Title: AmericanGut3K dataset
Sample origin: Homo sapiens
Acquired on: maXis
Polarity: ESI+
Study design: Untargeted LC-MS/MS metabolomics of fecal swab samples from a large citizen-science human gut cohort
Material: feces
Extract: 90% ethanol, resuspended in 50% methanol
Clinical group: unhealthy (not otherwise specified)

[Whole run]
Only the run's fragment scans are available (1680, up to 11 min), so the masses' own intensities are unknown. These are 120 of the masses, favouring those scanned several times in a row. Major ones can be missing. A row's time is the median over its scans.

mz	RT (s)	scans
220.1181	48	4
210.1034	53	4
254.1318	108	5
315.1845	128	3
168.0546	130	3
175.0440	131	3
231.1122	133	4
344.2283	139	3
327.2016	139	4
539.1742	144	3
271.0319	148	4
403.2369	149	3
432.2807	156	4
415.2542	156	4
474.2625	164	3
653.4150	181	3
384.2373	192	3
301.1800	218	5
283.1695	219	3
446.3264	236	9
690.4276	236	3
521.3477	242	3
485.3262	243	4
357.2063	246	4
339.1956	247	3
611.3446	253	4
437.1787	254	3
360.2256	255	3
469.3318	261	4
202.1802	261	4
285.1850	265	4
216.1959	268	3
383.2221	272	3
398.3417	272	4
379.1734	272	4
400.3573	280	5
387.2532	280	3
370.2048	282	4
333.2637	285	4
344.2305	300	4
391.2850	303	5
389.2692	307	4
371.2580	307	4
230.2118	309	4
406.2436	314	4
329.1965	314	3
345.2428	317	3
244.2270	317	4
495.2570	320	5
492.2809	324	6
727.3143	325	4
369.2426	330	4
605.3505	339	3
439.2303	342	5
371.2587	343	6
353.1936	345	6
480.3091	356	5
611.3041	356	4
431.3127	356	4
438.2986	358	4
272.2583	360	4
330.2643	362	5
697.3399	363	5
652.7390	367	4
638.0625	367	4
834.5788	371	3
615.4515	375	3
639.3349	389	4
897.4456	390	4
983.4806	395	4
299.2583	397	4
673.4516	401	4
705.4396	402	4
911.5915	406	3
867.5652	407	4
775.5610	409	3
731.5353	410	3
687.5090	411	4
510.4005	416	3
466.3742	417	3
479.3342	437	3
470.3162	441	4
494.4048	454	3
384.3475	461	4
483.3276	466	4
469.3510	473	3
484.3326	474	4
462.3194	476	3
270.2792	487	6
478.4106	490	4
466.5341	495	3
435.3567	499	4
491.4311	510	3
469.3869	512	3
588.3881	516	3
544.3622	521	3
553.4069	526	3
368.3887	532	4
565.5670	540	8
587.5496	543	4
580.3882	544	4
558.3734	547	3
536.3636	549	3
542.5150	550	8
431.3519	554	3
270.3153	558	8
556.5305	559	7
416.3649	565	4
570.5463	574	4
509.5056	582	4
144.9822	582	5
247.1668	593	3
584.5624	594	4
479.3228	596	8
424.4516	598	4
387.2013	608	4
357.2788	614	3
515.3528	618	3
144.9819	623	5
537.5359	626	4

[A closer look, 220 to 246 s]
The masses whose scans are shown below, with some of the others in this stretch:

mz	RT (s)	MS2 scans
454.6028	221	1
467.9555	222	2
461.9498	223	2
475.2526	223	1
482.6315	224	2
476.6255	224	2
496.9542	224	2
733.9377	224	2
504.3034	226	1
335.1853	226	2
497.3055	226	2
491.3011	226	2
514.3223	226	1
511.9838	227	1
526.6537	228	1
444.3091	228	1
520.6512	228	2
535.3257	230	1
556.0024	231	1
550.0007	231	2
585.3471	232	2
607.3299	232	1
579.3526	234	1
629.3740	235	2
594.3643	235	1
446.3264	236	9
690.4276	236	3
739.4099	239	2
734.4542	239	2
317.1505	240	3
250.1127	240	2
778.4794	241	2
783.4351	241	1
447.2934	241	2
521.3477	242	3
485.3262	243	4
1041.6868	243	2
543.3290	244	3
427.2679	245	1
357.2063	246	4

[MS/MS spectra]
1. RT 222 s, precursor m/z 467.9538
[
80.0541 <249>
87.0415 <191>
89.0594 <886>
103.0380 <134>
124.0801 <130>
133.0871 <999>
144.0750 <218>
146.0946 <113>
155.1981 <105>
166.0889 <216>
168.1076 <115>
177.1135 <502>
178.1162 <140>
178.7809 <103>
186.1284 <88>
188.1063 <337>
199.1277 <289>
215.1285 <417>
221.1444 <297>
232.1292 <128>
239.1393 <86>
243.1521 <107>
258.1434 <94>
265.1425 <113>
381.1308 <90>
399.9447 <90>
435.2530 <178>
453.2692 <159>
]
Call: Low-mass fragments fit 103.0380 C4H7O3+, 89.0594 C4H9O2+.

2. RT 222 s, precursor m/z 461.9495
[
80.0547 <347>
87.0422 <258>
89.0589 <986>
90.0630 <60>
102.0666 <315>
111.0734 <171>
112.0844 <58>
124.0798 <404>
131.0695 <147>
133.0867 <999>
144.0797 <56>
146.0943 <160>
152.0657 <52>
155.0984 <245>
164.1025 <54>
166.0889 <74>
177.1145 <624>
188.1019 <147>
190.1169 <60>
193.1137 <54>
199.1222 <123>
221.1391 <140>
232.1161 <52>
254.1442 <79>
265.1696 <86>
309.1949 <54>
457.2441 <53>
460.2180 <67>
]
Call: Low-mass fragments fit 144.0797 C10H10N+, 89.0589 C4H9O2+.

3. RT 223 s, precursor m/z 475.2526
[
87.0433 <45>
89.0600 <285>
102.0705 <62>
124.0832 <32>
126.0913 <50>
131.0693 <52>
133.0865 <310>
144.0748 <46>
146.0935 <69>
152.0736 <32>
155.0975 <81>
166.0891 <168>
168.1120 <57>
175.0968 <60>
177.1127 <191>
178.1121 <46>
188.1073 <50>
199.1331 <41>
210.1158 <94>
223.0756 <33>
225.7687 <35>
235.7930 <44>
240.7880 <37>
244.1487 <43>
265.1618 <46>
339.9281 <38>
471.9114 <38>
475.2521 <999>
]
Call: Tentative composition C21H40NaO10+. This ion alone may not settle the call. Estimated probability 0.52.
Assigned peaks: 475.2521 C21H40NaO10+ (precursor); 223.0756 C15H11O2+; 199.1331 C11H19O3+; 177.1127 C8H17O4+; 175.0968 C8H15O4+; 133.0865 C6H13O3+; 131.0693 C6H11O3+; 89.0600 C4H9O2+; 87.0433 C4H7O2+

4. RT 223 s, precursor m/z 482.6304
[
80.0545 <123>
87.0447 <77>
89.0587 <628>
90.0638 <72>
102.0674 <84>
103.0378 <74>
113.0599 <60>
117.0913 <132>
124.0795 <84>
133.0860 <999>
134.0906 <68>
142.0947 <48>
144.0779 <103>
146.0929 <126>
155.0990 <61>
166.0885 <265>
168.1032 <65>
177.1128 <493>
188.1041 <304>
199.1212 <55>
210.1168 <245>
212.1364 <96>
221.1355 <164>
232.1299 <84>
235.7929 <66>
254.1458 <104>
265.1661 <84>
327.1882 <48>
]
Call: Low-mass fragments fit 133.0860 C6H13O3+, 117.0913 C6H13O2+, 113.0599 C6H9O2+, 103.0378 C4H7O3+, 89.0587 C4H9O2+, 87.0447 C4H7O2+.

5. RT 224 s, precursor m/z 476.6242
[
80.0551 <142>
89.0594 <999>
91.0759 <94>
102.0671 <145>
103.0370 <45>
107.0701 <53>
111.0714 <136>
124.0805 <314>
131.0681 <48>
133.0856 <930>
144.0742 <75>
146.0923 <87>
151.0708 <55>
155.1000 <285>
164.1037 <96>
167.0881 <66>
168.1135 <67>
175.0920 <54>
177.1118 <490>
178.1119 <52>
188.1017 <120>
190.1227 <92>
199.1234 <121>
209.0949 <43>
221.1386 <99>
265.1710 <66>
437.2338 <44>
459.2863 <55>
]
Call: Low-mass fragments fit 107.0701 C4H11O3+, 91.0759 C4H11O2+, 89.0594 C4H9O2+.

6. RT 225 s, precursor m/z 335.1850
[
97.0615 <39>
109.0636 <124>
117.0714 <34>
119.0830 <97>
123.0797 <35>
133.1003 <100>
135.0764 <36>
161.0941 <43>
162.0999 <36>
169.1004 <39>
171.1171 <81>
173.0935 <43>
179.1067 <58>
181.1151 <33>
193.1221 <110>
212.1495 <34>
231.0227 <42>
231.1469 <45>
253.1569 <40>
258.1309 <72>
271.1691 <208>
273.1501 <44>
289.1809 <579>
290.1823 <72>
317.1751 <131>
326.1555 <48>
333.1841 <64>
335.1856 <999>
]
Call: Likely formula C19H26O5 ([M+H]+, ion C19H27O5+). Estimated probability 0.93.
Assigned peaks: 335.1856 C19H27O5+ (precursor); 317.1751 C19H25O4+ (H2O lost); 289.1809 C18H25O3+ (CH2O2 lost); 271.1691 C18H23O2+ (CH2O2 + H2O lost); 253.1569 C18H21O+; 193.1221 C12H17O2+; 179.1067 C11H15O2+; 171.1171 C13H15+; 169.1004 C13H13+; 133.1003 C10H13+; 123.0797 C8H11O+; 109.0636 C7H9O+

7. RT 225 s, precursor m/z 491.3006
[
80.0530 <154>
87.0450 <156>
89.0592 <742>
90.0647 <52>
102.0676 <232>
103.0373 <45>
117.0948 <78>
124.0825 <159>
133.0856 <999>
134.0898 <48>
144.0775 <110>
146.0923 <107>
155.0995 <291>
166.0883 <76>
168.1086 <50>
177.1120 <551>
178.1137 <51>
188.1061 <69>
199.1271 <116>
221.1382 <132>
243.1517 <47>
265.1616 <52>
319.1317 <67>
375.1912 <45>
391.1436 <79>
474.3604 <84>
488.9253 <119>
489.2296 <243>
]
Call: Tentative composition C28H43O7+. This scan alone may not settle the call. Estimated probability 0.75.

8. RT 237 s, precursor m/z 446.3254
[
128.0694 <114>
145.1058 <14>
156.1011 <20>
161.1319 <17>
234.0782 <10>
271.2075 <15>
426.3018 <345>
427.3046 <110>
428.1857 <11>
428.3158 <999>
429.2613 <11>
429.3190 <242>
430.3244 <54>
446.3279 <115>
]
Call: The ion is C27H44NO4+. Estimated probability 1.00.
Assigned peaks: 446.3279 C27H44NO4+ (precursor); 428.3158 C27H42NO3+ (H2O lost); 128.0694 C6H10NO2+

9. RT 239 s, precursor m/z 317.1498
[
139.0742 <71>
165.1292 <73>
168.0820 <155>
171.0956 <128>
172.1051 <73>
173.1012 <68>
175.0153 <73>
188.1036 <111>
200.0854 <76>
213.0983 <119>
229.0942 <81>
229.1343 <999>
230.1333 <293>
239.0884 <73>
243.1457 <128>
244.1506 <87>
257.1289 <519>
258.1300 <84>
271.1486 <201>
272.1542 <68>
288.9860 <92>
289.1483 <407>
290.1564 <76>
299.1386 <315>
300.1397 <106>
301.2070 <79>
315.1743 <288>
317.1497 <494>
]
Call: Likely formula C17H20N2O4 ([M+H]+, ion C17H21N2O4+). Estimated probability 0.93.
Assigned peaks: 317.1497 C17H21N2O4+ (precursor); 299.1386 C17H19N2O3+ (H2O lost); 257.1289 C15H17N2O2+ (C2H4O2 lost); 229.1343 C14H17N2O+ (C3H4O3 lost); 213.0983 C10H15NO4+•; 139.0742 C8H11O2+

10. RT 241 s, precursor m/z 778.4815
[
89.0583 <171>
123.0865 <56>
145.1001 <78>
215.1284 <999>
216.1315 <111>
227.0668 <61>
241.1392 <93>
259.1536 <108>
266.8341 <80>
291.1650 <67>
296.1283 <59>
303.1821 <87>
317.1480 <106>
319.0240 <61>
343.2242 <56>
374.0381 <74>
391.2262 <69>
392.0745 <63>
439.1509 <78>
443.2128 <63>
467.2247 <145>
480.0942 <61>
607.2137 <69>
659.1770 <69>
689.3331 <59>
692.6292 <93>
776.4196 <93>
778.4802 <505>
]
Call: Likely formula C35H68O17 ([M+NH4]+, ion C35H72NO17+). This scan alone may not settle the call. Estimated probability 0.89.
Assigned peaks: 778.4802 C35H72NO17+ (precursor); 443.2128 C18H35O12+; 391.2262 C26H31O3+; 343.2242 C22H31O3+; 317.1480 C14H23NO7+•; 296.1283 C18H18NO3+; 259.1536 C13H23O5+; 215.1284 C11H19O4+; 145.1001 C11H13+
Possible structures for C35H68O17 [M+NH4]+ (probability): O=C(O)CCCCCCCC(=O)OCCOCCOCCOCCOCCOCCOCCOCCOCCOCCOCCOCCOCCO (in silico), p=0.16; other, p=0.84

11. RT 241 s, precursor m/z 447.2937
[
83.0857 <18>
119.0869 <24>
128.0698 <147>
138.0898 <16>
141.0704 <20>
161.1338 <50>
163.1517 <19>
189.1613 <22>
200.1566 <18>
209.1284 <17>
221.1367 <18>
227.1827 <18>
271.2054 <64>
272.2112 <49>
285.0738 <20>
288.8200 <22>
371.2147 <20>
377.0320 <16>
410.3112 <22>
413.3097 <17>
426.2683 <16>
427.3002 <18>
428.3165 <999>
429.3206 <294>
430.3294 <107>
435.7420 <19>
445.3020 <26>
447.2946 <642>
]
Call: Tentative composition C21H44NaO8+. This ion alone may not settle the call. Much of the strong signal is not assigned to this ion.

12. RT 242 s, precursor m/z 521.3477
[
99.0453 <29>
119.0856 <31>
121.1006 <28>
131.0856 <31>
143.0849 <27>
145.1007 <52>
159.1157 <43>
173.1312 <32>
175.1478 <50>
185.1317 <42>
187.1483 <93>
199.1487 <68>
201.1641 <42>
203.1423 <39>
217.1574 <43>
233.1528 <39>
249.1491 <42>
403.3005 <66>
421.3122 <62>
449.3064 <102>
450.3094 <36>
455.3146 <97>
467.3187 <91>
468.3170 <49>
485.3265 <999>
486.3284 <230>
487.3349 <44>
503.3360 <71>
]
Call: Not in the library, but it fragments like a known compound (CC1(C)CCC2(C(=O)OC3OC(CO)C(O)C(O)C3O)CCC3(C)C(=CCC4C5(C)CC(O)C(O)C(CO)(CO)C5CCC43C)C2C1O) offset by -162.0528 = -C6H10O5. So [M+H]+ of C30H48O7. The formula is firmer than the structure.
Assigned peaks: 485.3265 C30H45O5+ (2 H2O lost); 455.3146 C29H43O4+; 449.3064 C30H41O3+; 421.3122 C22H45O7+; 403.3005 C29H39O+; 249.1491 C15H21O3+; 233.1528 C15H21O2+; 217.1574 C15H21O+; 203.1423 C14H19O+; 201.1641 C15H21+; 199.1487 C15H19+; 187.1483 C14H19+; 185.1317 C14H17+; 175.1478 C13H19+; 173.1312 C13H17+; 159.1157 C12H15+; 145.1007 C11H13+; 143.0849 C11H11+; 131.0856 C10H11+; 121.1006 C9H13+; 119.0856 C9H11+

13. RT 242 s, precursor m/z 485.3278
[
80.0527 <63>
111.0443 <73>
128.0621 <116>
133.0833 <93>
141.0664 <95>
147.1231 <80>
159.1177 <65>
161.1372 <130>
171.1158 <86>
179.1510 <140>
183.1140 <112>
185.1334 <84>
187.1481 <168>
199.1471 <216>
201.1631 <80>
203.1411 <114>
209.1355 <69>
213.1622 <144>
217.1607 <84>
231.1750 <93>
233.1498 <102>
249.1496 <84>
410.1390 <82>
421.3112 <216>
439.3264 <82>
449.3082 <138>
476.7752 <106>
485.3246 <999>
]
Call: Appears at about the same time as scan 12, and together they fit one molecule, C30H48O7, as [M+H]+ there and [M+H-2H2O]+ here. That would make the ion C30H45O5+.

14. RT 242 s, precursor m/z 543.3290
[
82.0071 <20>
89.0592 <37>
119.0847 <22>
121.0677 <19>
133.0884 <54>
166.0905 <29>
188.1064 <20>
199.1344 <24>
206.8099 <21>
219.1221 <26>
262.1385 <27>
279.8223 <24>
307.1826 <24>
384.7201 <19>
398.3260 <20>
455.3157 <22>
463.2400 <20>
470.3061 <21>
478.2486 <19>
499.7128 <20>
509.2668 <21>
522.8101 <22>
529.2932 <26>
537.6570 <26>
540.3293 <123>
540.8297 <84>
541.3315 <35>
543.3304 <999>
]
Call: Appears at about the same time as scan 12, and the two masses fit one molecule, C30H48O7, as [M+H]+ there and [M+Na]+ here. The ion is then C30H48NaO7+.

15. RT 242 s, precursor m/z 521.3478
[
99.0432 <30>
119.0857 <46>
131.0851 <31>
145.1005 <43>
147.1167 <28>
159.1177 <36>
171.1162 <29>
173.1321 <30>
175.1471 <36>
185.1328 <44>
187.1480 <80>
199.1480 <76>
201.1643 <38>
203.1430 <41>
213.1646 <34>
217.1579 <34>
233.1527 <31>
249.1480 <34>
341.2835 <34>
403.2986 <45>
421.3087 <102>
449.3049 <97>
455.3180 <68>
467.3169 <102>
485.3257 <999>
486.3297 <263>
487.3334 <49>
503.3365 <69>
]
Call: The ion is C30H49O7+. Estimated probability 1.00.
Assigned peaks: 503.3365 C30H47O6+ (H2O lost); 485.3257 C30H45O5+ (2 H2O lost); 467.3169 C30H43O4+ (3 H2O lost); 449.3049 C30H41O3+; 421.3087 C29H41O2+; 403.2986 C29H39O+; 203.1430 C14H19O+; 199.1480 C15H19+; 187.1480 C14H19+; 185.1328 C14H17+; 145.1005 C11H13+; 119.0857 C9H11+

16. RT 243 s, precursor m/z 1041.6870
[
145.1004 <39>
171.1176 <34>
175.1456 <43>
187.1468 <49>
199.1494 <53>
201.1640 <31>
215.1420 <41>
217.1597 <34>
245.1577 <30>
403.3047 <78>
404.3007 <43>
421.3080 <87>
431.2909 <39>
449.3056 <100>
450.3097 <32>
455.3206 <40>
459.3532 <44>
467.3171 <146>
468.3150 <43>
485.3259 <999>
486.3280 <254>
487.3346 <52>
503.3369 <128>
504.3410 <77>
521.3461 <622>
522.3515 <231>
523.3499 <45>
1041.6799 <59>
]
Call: Appears at about the same time as scan 12, and together they fit one molecule, C30H48O7, as [M+H]+ there and [2M+H]+ here. The ion is then C60H97O14+.
Assigned peaks: 1041.6799 C60H97O14+ (precursor); 503.3369 C30H47O6+; 487.3346 C37H43+; 485.3259 C30H45O5+; 467.3171 C30H43O4+; 449.3056 C30H41O3+; 421.3080 C29H41O2+; 403.3047 C22H43O6+; 215.1420 C15H19O+; 187.1468 C14H19+

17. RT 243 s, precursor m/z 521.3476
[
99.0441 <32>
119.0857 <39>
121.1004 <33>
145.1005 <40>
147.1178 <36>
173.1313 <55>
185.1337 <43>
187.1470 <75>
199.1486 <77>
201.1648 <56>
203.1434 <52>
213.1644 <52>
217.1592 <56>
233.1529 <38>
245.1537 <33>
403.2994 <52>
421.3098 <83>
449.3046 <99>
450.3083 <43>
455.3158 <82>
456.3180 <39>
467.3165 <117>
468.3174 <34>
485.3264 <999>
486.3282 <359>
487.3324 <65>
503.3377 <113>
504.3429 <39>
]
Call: The ion is C30H49O7+. Estimated probability 1.00.
Assigned peaks: 503.3377 C30H47O6+ (H2O lost); 485.3264 C30H45O5+ (2 H2O lost); 467.3165 C30H43O4+ (3 H2O lost); 455.3158 C29H43O4+; 449.3046 C30H41O3+; 421.3098 C29H41O2+; 403.2994 C29H39O+; 217.1592 C15H21O+; 213.1644 C16H21+; 203.1434 C14H19O+; 199.1486 C15H19+; 187.1470 C14H19+; 173.1313 C13H17+

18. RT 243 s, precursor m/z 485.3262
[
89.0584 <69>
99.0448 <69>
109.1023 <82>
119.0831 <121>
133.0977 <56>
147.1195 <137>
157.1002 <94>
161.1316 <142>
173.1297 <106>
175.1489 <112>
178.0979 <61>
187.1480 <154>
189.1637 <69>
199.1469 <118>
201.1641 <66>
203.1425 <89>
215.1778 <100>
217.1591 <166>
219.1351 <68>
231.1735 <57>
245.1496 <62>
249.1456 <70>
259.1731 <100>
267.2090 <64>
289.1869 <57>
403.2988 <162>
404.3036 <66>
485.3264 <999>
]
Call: Comes out with scan 12, and the two masses fit one molecule, C30H48O7, as [M+H]+ there and [M+H-2H2O]+ here. So this ion is probably C30H45O5+.

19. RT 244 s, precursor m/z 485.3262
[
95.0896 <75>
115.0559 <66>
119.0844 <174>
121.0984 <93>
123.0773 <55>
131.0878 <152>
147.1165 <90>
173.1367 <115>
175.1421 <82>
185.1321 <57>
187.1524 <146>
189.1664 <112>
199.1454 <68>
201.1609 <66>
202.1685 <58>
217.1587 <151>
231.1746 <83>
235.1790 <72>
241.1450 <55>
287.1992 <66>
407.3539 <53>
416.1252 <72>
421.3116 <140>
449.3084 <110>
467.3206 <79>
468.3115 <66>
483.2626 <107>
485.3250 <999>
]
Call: Comes out with scan 12, and together they fit one molecule, C30H48O7, as [M+H]+ there and [M+H-2H2O]+ here. So this ion is probably C30H45O5+.

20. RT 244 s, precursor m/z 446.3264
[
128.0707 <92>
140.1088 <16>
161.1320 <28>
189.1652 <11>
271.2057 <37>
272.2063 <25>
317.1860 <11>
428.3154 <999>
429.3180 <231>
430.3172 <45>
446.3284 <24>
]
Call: The ion is C27H44NO4+. Estimated probability 1.00.
Assigned peaks: 446.3284 C27H44NO4+ (precursor); 428.3154 C27H42NO3+ (H2O lost); 128.0707 C6H10NO2+

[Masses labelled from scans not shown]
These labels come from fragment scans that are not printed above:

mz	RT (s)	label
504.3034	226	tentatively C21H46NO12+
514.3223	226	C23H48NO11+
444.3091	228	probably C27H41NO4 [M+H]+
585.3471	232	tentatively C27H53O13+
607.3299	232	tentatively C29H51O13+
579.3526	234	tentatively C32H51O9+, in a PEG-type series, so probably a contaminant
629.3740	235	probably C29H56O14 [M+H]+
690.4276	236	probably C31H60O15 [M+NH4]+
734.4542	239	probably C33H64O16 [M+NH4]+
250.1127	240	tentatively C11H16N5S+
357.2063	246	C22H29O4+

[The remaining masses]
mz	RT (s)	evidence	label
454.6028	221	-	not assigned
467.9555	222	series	likely an ethoxylated polymer, one of a series 44.026 Da apart in neutral mass
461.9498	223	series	likely an ethoxylated polymer, one of a series 44.026 Da apart in neutral mass
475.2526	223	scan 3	tentatively C21H40NaO10+
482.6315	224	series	likely an ethoxylated polymer, one of a series 44.026 Da apart in neutral mass
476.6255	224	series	likely an ethoxylated polymer, one of a series 44.026 Da apart in neutral mass
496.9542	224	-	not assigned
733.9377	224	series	likely an ethoxylated polymer, one of a series 44.026 Da apart in neutral mass
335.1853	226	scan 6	probably C19H26O5 [M+H]+
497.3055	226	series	likely an ethoxylated polymer, one of a series 44.026 Da apart in neutral mass
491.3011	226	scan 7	tentatively C28H43O7+, in a PEG-type series, so probably a contaminant
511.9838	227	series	likely an ethoxylated polymer, one of a series 44.026 Da apart in neutral mass
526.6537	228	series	likely an ethoxylated polymer, one of a series 44.026 Da apart in neutral mass
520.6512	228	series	likely an ethoxylated polymer, one of a series 44.026 Da apart in neutral mass
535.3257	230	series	likely an ethoxylated polymer, one of a series 44.026 Da apart in neutral mass
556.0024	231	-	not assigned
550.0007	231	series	likely an ethoxylated polymer, one of a series 44.026 Da apart in neutral mass
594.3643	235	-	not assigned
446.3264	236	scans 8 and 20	C27H44NO4+
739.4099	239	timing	probably [M+Na]+ of the molecule that gives 734.4542 (C33H64O16)
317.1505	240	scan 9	probably C17H20N2O4 [M+H]+
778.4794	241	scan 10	probably C35H68O17 [M+NH4]+
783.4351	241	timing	probably [M+Na]+ of the molecule that gives 778.4794 (C35H68O17)
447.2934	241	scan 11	tentatively C21H44NaO8+ (the spectrum may be mixed)
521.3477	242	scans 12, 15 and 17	probably C30H48O7 [M+H]+
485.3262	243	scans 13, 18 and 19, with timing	probably [M+H-2H2O]+ of the molecule that gives 521.3477 (C30H48O7)
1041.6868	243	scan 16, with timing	probably [2M+H]+ of the molecule that gives 521.3477 (C30H48O7)
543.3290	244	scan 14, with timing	probably [M+Na]+ of the molecule that gives 521.3477 (C30H48O7)
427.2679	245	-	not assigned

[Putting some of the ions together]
- At 239 s, 2 masses probably come from one molecule, C33H64O16: 734.4542 [M+NH4]+ and 739.4099 [M+Na]+.
- At 241 s, 2 masses probably come from one molecule, C35H68O17: 778.4794 [M+NH4]+ and 783.4351 [M+Na]+.
- At 242 s, 4 masses probably come from one molecule, C30H48O7: 521.3477 [M+H]+, 543.3290 [M+Na]+, 485.3262 [M+H-2H2O]+ and 1041.6868 [2M+H]+.